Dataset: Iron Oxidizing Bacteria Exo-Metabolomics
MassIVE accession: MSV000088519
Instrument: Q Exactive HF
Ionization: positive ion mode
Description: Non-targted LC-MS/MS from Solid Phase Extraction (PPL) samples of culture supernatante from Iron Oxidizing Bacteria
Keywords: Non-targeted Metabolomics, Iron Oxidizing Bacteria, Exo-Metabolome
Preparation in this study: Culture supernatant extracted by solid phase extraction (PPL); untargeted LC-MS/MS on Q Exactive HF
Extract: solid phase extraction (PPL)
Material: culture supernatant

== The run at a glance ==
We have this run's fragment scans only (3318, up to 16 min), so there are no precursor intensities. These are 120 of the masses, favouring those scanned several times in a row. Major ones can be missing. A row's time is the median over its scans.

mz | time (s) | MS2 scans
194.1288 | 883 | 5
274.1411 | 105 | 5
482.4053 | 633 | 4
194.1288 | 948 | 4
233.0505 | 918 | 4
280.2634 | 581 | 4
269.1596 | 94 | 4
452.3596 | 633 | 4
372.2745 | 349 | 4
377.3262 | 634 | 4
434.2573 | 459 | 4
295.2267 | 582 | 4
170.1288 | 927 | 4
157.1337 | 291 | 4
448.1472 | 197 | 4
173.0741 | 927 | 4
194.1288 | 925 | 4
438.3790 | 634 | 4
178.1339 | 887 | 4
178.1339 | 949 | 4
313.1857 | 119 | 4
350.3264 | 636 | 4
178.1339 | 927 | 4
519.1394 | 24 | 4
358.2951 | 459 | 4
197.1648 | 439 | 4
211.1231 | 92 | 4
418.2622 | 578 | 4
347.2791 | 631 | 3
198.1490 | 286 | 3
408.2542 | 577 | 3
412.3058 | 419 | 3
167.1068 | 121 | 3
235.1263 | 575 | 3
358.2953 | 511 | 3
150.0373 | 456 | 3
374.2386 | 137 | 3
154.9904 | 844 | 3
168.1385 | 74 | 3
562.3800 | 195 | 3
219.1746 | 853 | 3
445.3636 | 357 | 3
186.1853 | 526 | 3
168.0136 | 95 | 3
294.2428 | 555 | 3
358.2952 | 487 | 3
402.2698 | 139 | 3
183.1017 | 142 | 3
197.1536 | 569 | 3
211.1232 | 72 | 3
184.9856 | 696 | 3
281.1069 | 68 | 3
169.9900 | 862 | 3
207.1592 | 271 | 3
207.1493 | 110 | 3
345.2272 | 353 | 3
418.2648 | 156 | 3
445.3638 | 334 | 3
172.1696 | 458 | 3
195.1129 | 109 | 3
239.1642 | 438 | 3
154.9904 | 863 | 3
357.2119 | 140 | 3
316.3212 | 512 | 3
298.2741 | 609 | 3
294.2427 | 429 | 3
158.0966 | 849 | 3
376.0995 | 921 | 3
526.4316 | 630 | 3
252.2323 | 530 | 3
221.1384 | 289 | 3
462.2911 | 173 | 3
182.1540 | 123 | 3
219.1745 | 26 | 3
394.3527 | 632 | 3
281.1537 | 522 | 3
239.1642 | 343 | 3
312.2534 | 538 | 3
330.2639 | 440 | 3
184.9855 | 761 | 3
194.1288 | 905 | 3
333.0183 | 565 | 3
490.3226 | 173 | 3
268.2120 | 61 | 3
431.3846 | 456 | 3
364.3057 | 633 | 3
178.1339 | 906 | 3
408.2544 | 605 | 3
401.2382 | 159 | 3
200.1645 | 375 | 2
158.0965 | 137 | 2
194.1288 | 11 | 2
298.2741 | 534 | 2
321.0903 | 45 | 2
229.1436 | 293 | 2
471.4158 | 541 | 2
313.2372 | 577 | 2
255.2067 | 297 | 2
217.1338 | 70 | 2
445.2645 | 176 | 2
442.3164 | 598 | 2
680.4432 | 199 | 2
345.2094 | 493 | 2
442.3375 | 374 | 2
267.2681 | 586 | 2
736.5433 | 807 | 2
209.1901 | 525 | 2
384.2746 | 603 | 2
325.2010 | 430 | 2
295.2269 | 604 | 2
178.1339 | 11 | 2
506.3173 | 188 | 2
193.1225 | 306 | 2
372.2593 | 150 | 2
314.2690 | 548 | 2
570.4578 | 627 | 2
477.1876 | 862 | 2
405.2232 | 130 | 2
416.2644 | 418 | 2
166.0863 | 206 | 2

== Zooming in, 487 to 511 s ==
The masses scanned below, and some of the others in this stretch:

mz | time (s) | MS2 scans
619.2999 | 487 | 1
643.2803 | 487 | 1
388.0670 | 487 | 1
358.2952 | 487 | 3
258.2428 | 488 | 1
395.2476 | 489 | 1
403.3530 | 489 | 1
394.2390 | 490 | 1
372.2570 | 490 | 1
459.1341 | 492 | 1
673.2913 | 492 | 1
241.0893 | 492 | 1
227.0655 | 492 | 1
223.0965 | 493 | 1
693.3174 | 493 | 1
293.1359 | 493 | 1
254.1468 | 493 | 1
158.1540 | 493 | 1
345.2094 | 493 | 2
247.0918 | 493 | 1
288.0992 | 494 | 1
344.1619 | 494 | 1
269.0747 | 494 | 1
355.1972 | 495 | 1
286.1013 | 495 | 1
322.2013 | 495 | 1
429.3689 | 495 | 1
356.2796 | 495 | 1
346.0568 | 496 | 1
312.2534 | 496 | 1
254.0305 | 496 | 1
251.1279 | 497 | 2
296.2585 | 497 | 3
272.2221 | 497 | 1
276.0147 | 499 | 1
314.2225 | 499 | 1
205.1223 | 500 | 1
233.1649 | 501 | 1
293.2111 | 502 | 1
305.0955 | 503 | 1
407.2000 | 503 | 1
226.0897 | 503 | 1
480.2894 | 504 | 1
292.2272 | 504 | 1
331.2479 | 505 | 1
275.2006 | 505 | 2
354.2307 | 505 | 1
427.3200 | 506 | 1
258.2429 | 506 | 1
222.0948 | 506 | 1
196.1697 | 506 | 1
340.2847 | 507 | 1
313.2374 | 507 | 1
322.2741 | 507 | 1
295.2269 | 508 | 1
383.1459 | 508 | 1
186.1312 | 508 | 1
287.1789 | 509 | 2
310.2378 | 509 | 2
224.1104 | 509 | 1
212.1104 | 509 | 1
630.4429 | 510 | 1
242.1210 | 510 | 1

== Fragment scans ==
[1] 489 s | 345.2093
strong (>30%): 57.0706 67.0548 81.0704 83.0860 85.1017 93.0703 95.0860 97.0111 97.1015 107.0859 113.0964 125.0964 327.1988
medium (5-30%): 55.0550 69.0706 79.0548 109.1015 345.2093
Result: Precursor loses H2O to 327.1988. Fragments with one fitting formula: 125.0964 C8H13O+, 113.0964 C7H13O+, 109.1015 C8H13+, 107.0859 C8H11+, 97.1015 C7H13+, 95.0860 C7H11+, 93.0703 C7H9+, 85.1017 C6H13+, 83.0860 C6H11+, 81.0704 C6H9+, 79.0548 C6H7+, 69.0706 C5H9+, 67.0548 C5H7+, 57.0706 C4H9+.

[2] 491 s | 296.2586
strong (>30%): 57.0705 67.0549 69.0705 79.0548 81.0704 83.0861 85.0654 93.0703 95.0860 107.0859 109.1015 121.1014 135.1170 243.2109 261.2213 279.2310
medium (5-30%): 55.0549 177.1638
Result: Ion formula C18H34NO2+; adduct and structure open. Confidence 1.00.
Assigned peaks:
- 55.0549: C4H7+
- 57.0705: C4H9+
- 67.0549: C5H7+
- 69.0705: C5H9+
- 79.0548: C6H7+
- 81.0704: C6H9+
- 83.0861: C6H11+
- 85.0654: C5H9O+
- 93.0703: C7H9+
- 95.0860: C7H11+
- 107.0859: C8H11+
- 109.1015: C8H13+
- 121.1014: C9H13+
- 135.1170: C10H15+
- 177.1638: C13H21+
- 243.2109: C18H27+ loss of 2 H2O + NH3
- 261.2213: C18H29O+ loss of H2O + NH3

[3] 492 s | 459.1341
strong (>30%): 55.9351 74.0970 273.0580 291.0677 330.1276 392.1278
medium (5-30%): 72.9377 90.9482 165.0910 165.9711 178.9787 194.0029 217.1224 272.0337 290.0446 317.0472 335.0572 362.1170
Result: Fragments with one fitting formula: 74.0970 C4H12N+.

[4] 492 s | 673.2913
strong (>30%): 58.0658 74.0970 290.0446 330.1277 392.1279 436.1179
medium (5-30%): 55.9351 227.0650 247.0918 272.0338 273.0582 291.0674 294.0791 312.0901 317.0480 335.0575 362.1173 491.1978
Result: Fragments with one fitting formula: 74.0970 C4H12N+.

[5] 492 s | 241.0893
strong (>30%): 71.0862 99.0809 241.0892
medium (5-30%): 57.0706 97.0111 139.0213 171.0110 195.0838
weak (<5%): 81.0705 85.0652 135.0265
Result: C12H17O3S+; most likely C12H16O3S as [M+H]+. No structure assigned. Confidence 1.00. Likely class: Organooxygen compounds.
Assigned peaks:
- 57.0706: C4H9+
- 71.0862: C5H11+
- 85.0652: C5H9O+
- 97.0111: C5H5S+
- 99.0809: C6H11O+
- 139.0213: C7H7OS+
- 171.0110: C7H7O3S+ loss of C5H10
- 195.0838: C11H15OS+ loss of CH2O2
- 241.0892: C12H17O3S+ (precursor)

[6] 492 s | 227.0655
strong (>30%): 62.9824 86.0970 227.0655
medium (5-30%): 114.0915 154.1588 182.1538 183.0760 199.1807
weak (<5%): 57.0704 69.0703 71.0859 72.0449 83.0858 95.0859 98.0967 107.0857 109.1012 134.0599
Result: Precursor loses CO2 to 183.0760. Fragments with one fitting formula: 72.0449 C3H6NO+, 57.0704 C4H9+.

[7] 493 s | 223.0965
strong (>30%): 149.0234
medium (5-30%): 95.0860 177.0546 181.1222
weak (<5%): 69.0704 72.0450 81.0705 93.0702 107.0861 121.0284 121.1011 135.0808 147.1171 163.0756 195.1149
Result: Ion formula C12H15O4+; adduct and structure open. Confidence 1.00.
Assigned peaks:
- 81.0705: C6H9+
- 95.0860: C7H11+
- 107.0861: C8H11+
- 121.1011: C9H13+
- 135.0808: C9H11O+ loss of C3H4O3
- 149.0234: C8H5O3+ loss of C4H10O
- 177.0546: C10H9O3+ loss of C2H6O

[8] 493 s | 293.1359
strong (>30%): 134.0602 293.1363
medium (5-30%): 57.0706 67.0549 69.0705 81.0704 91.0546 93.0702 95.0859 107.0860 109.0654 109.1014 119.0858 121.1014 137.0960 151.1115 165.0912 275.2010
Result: Tentative composition C14H22NaO5+. This spectrum alone may not be enough to confirm it. Confidence 0.59.
Assigned peaks:
- 57.0706: C4H9+
- 67.0549: C5H7+
- 69.0705: C5H9+
- 81.0704: C6H9+
- 91.0546: C7H7+
- 93.0702: C7H9+
- 95.0859: C7H11+
- 107.0860: C8H11+
- 109.0654: C7H9O+
- 109.1014: C8H13+
- 119.0858: C9H11+
- 121.1014: C9H13+
- 137.0960: C9H13O+
- 151.1115: C10H15O+
- 165.0912: C10H13O2+
- 293.1363: C14H22NaO5+ (precursor)

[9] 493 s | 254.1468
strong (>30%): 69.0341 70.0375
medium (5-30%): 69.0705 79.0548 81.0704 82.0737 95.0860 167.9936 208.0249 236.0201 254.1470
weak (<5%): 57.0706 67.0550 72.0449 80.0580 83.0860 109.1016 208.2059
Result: Fragments with one fitting formula: 95.0860 C7H11+, 81.0704 C6H9+, 69.0705 C5H9+, 69.0341 C4H5O+.

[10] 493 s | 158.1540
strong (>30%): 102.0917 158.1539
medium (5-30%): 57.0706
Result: C9H20NO+; most likely C9H19NO as [M+H]+. No structure assigned. Confidence 0.97.
Assigned peaks:
- 57.0706: C4H9+
- 102.0917: C5H12NO+ loss of C4H8
- 158.1539: C9H20NO+ (precursor)

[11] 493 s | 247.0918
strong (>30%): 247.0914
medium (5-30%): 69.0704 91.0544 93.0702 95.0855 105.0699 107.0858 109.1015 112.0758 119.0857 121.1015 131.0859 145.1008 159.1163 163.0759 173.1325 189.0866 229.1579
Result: Fragments with one fitting formula: 131.0859 C10H11+, 121.1015 C9H13+, 119.0857 C9H11+, 112.0758 C6H10NO+, 107.0858 C8H11+, 105.0699 C8H9+, 95.0855 C7H11+, 93.0702 C7H9+, 91.0544 C7H7+, 69.0704 C5H9+. Possible markers: 91.0544 (benzyl or tropylium).

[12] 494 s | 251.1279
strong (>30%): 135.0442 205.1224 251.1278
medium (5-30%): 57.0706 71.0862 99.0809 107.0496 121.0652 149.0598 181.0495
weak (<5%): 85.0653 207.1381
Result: C14H19O4+; most likely C14H18O4 as [M+H]+. No structure assigned. Confidence 0.87.
Assigned peaks:
- 57.0706: C4H9+
- 71.0862: C5H11+
- 99.0809: C6H11O+
- 107.0496: C7H7O+
- 121.0652: C8H9O+
- 135.0442: C8H7O2+
- 149.0598: C9H9O2+
- 181.0495: C9H9O4+ loss of C5H10
- 205.1224: C13H17O2+ loss of CH2O2
- 251.1278: C14H19O4+ (precursor)

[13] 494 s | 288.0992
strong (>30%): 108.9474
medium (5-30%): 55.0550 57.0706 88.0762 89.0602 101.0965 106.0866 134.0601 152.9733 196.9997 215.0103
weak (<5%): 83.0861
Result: Fragments with one fitting formula: 134.0601 C8H8NO+, 106.0866 C4H12NO2+, 101.0965 C6H13O+, 89.0602 C4H9O2+, 88.0762 C4H10NO+. Possible markers: 89.0602 (polyethylene glycol unit).

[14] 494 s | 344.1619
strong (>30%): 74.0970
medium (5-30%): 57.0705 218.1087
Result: Fragments with one fitting formula: 74.0970 C4H12N+, 57.0705 C4H9+.

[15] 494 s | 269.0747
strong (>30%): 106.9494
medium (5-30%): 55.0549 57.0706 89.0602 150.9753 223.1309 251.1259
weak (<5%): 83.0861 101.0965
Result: C10H22BrO3+; most likely C10H21BrO3 as [M+H]+. No structure assigned. Confidence 1.00.
Possible structures for C10H21BrO3 [M+H]+ (probability):
- 1-[2-[2-(2-bromoethoxy)ethoxy]ethoxy]butane, CCCCOCCOCCOCCBr, p=0.41
- not listed, p=0.59
Assigned peaks:
- 55.0549: C4H7+
- 57.0706: C4H9+
- 89.0602: C4H9O2+
- 101.0965: C6H13O+
- 106.9494: C2H4Br+
- 150.9753: C4H8BrO+

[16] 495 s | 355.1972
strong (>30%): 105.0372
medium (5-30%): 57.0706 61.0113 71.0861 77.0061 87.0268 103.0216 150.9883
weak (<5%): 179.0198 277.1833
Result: Tentative formulas, best first: C16H35O4S2+, score 0.14. Fragments with one fitting formula: 71.0861 C5H11+, 57.0706 C4H9+.

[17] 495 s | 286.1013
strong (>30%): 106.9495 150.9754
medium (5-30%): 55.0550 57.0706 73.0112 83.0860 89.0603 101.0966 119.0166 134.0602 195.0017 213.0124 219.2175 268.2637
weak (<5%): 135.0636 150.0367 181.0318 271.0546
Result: Elutes with scan 15, and the two masses fit one molecule, C10H21BrO3, as [M+H]+ there and [M+NH4]+ here. Tentatively 1-[2-[2-(2-bromoethoxy)ethoxy]ethoxy]butane, CCCCOCCOCCOCCBr or a related isomer (C10H21BrO3, [M+NH4]+). Confidence 0.52.
Possible structures for C10H21BrO3 [M+NH4]+ (probability):
- 1-[2-[2-(2-bromoethoxy)ethoxy]ethoxy]butane, CCCCOCCOCCOCCBr, p=0.37
- not listed, p=0.63
Assigned peaks:
- 55.0550: C4H7+
- 57.0706: C4H9+
- 83.0860: C6H11+
- 89.0603: C4H9O2+
- 101.0966: C6H13O+
- 106.9495: C2H4Br+
- 150.9754: C4H8BrO+
- 213.0124: C6H14BrO3+ loss of C4H11N

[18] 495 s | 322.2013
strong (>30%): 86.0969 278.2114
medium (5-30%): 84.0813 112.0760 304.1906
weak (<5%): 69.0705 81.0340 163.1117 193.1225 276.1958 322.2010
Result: C18H28NO4+; most likely C18H27NO4 as [M+H]+. No structure assigned. Confidence 0.72.
Assigned peaks:
- 84.0813: C5H10N+
- 86.0969: C5H12N+
- 112.0760: C6H10NO+
- 278.2114: C17H28NO2+ loss of CO2
- 322.2010: C18H28NO4+ (precursor)

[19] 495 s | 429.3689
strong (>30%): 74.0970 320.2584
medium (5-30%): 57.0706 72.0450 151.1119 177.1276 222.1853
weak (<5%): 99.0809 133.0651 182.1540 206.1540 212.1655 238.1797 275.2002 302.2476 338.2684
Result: Tentative composition C24H49N2O4+. Confidence 0.56.
Assigned peaks:
- 57.0706: C4H9+
- 72.0450: C3H6NO+
- 74.0970: C4H12N+
- 133.0651: C9H9O+
- 151.1119: C10H15O+
- 177.1276: C12H17O+
- 212.1655: C12H22NO2+
- 222.1853: C14H24NO+

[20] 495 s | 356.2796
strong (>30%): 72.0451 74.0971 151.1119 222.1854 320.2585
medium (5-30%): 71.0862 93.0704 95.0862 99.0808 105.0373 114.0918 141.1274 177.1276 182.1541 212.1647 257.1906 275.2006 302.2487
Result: C20H38NO4+; most likely C20H37NO4 as [M+H]+. No structure assigned. Confidence 0.86.
Assigned peaks:
- 71.0862: C5H11+
- 72.0451: C3H6NO+
- 74.0971: C4H12N+
- 93.0704: C7H9+
- 95.0862: C7H11+
- 99.0808: C6H11O+
- 114.0918: C6H12NO+
- 141.1274: C9H17O+
- 151.1119: C10H15O+
- 177.1276: C12H17O+
- 182.1541: C11H20NO+
- 212.1647: C12H22NO2+
- 222.1854: C14H24NO+
- 257.1906: C18H25O+
- 275.2006: C18H27O2+
- 302.2487: C20H32NO+ loss of 3 H2O
- 320.2585: C20H34NO2+ loss of 2 H2O

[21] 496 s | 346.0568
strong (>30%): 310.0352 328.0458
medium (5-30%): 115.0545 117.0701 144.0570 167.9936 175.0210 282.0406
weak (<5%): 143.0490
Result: Tentative composition C17H16NO3S2+.

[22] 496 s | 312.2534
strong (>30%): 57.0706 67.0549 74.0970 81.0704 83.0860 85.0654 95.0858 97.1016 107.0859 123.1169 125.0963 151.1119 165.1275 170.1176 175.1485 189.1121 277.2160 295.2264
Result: Ion formula C18H34NO3+; adduct and structure open. Confidence 1.00.
Assigned peaks:
- 57.0706: C4H9+
- 67.0549: C5H7+
- 81.0704: C6H9+
- 83.0860: C6H11+
- 85.0654: C5H9O+
- 95.0858: C7H11+
- 97.1016: C7H13+
- 107.0859: C8H11+
- 123.1169: C9H15+
- 125.0963: C8H13O+
- 151.1119: C10H15O+
- 165.1275: C11H17O+
- 170.1176: C9H16NO2+

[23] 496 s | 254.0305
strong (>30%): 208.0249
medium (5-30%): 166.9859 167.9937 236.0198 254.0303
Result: Tentatively 2-(1,3-benzothiazol-2-ylsulfanyl)butanoic acid, CCC(Sc1nc2ccccc2s1)C(=O)O (C11H11NO2S2, [M+H]+). Confidence 0.55. Likely class: Benzothiazoles.
Possible structures for C11H11NO2S2 [M+H]+ (probability):
- 2-(1,3-benzothiazol-2-ylsulfanyl)butanoic acid, CCC(Sc1nc2ccccc2s1)C(=O)O, p=0.55
- 2-(1,3-benzodithiol-2-ylideneamino)butanoic acid, CCC(N=c1sc2ccccc2s1)C(=O)O, p=0.06
- not listed, p=0.39
Assigned peaks:
- 167.9937: C7H6NS2+ loss of C4H6O2
- 208.0249: C10H10NS2+ loss of CH2O2
- 236.0198: C11H10NOS2+ loss of H2O
- 254.0303: C11H12NO2S2+ (precursor)

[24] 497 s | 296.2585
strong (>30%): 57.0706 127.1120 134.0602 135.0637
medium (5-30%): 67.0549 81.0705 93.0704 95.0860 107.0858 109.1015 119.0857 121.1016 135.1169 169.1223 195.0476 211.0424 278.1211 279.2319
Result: Ion formula C18H34NO2+; adduct and structure open. Confidence 0.99.
Assigned peaks:
- 57.0706: C4H9+
- 67.0549: C5H7+
- 81.0705: C6H9+
- 93.0704: C7H9+
- 95.0860: C7H11+
- 107.0858: C8H11+
- 109.1015: C8H13+
- 119.0857: C9H11+
- 121.1016: C9H13+
- 127.1120: C8H15O+
- 135.1169: C10H15+
- 169.1223: C10H17O2+
- 279.2319: C18H31O2+ loss of NH3

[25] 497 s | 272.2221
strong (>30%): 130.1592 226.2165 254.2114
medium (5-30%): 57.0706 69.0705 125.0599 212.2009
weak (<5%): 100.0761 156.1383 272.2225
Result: C15H30NO3+; most likely C15H29NO3 as [M+H]+. No structure assigned. Confidence 0.99.
Possible structures for C15H29NO3 [M+H]+ (probability):
- 7-(octylamino)-7-oxoheptanoic acid, CCCCCCCCNC(=O)CCCCCC(=O)O, p=0.10
- CCCCN(CCCC)C(=O)CCCCCC(=O)O (in silico), p=0.09
- not listed, p=0.81
Assigned peaks:
- 57.0706: C4H9+
- 69.0705: C5H9+
- 125.0599: C7H9O2+
- 130.1592: C8H20N+
- 212.2009: C13H26NO+ loss of C2H4O2
- 226.2165: C14H28NO+ loss of CH2O2
- 254.2114: C15H28NO2+ loss of H2O
- 272.2225: C15H30NO3+ (precursor)

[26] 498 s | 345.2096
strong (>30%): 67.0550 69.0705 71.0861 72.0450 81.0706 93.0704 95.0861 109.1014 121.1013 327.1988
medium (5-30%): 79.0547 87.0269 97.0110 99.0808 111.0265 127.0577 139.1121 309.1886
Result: Precursor loses 2 H2O to 309.1886. Fragments with one fitting formula: 139.1121 C9H15O+, 121.1013 C9H13+, 109.1014 C8H13+, 99.0808 C6H11O+, 95.0861 C7H11+, 93.0704 C7H9+, 81.0706 C6H9+, 79.0547 C6H7+, 72.0450 C3H6NO+, 71.0861 C5H11+, 69.0705 C5H9+.

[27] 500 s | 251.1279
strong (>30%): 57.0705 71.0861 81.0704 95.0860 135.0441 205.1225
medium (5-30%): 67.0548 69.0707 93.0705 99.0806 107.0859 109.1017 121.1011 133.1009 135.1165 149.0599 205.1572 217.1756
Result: C14H19O4+; most likely C14H18O4 as [M+H]+. No structure assigned. Confidence 0.92.
Assigned peaks:
- 57.0705: C4H9+
- 67.0548: C5H7+
- 69.0707: C5H9+
- 71.0861: C5H11+
- 81.0704: C6H9+
- 93.0705: C7H9+
- 95.0860: C7H11+
- 99.0806: C6H11O+
- 107.0859: C8H11+
- 109.1017: C8H13+
- 121.1011: C9H13+
- 133.1009: C10H13+
- 135.0441: C8H7O2+
- 135.1165: C10H15+
- 149.0599: C9H9O2+
- 205.1225: C13H17O2+ loss of CH2O2

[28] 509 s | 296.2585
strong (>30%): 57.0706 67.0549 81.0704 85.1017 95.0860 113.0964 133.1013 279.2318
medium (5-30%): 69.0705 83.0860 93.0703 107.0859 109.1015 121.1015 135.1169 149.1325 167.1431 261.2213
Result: Ion formula C18H34NO2+; adduct and structure open. Confidence 1.00.
Assigned peaks:
- 57.0706: C4H9+
- 67.0549: C5H7+
- 69.0705: C5H9+
- 81.0704: C6H9+
- 83.0860: C6H11+
- 85.1017: C6H13+
- 93.0703: C7H9+
- 95.0860: C7H11+
- 107.0859: C8H11+
- 109.1015: C8H13+
- 113.0964: C7H13O+
- 121.1015: C9H13+
- 133.1013: C10H13+
- 135.1169: C10H15+
- 149.1325: C11H17+
- 167.1431: C11H19O+
- 261.2213: C18H29O+ loss of H2O + NH3
- 279.2318: C18H31O2+ loss of NH3

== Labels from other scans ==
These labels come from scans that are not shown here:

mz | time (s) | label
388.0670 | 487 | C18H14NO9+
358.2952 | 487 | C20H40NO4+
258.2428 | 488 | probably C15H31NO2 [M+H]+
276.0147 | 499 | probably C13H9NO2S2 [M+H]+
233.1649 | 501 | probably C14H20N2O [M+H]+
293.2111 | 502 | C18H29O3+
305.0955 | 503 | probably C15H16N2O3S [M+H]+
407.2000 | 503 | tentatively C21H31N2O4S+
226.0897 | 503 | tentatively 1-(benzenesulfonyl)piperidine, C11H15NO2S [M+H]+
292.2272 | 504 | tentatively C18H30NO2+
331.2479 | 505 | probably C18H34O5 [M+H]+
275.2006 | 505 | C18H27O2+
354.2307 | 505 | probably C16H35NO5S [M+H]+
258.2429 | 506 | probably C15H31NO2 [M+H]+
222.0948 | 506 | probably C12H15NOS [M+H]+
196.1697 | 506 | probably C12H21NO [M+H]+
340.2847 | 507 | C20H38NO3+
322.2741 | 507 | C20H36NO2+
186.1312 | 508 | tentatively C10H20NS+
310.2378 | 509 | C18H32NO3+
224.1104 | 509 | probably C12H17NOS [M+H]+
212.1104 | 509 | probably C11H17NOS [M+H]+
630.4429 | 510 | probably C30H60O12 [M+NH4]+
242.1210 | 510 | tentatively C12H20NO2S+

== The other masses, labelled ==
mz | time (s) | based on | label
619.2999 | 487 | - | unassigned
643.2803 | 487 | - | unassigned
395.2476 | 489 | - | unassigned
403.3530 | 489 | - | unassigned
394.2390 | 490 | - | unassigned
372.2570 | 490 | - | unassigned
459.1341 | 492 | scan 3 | unassigned
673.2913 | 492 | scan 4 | unassigned
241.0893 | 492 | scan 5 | probably C12H16O3S [M+H]+
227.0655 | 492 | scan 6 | unassigned
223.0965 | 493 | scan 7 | C12H15O4+
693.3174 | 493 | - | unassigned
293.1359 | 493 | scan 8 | tentatively C14H22NaO5+
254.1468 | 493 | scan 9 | unassigned
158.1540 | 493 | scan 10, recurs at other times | probably C9H19NO [M+H]+ (perhaps background, or a peak's tail)
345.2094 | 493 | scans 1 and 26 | unassigned
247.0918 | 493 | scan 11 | unassigned
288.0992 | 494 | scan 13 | unassigned
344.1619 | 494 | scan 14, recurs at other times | unassigned (perhaps background, or a peak's tail)
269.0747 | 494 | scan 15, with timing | probably [M+H]+ of the molecule that gives 286.1013 (tentatively 1-[2-[2-(2-bromoethoxy)ethoxy]ethoxy]butane or an isomer)
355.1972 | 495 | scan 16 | unassigned
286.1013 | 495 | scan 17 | tentatively 1-[2-[2-(2-bromoethoxy)ethoxy]ethoxy]butane or an isomer, C10H21BrO3 [M+NH4]+
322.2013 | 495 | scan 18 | probably C18H27NO4 [M+H]+
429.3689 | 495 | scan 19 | tentatively C24H49N2O4+
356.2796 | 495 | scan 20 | probably C20H37NO4 [M+H]+
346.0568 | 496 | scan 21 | tentatively C17H16NO3S2+
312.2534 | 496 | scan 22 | C18H34NO3+
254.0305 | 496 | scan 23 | tentatively 2-(1,3-benzothiazol-2-ylsulfanyl)butanoic acid, C11H11NO2S2 [M+H]+
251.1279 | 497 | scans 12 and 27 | probably C14H18O4 [M+H]+
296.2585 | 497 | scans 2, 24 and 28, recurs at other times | C18H34NO2+ (perhaps background, or a peak's tail)
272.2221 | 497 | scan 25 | probably C15H29NO3 [M+H]+
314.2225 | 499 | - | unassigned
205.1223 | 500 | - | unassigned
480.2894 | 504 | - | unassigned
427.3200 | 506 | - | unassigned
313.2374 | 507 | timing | probably [M+H-H2O]+ of the molecule that gives 331.2479 (C18H34O5)
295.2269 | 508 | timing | probably [M+H-2H2O]+ of the molecule that gives 331.2479 (C18H34O5)
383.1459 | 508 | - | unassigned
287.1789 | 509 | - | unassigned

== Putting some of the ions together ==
- At 495 s, 2 masses probably come from one molecule, tentatively 1-[2-[2-(2-bromoethoxy)ethoxy]ethoxy]butane or an isomer (C10H21BrO3): 286.1013 [M+NH4]+ and 269.0747 [M+H]+.
- At 505 s, 3 masses probably come from one molecule, C18H34O5: 331.2479 [M+H]+, 313.2374 [M+H-H2O]+ and 295.2269 [M+H-2H2O]+.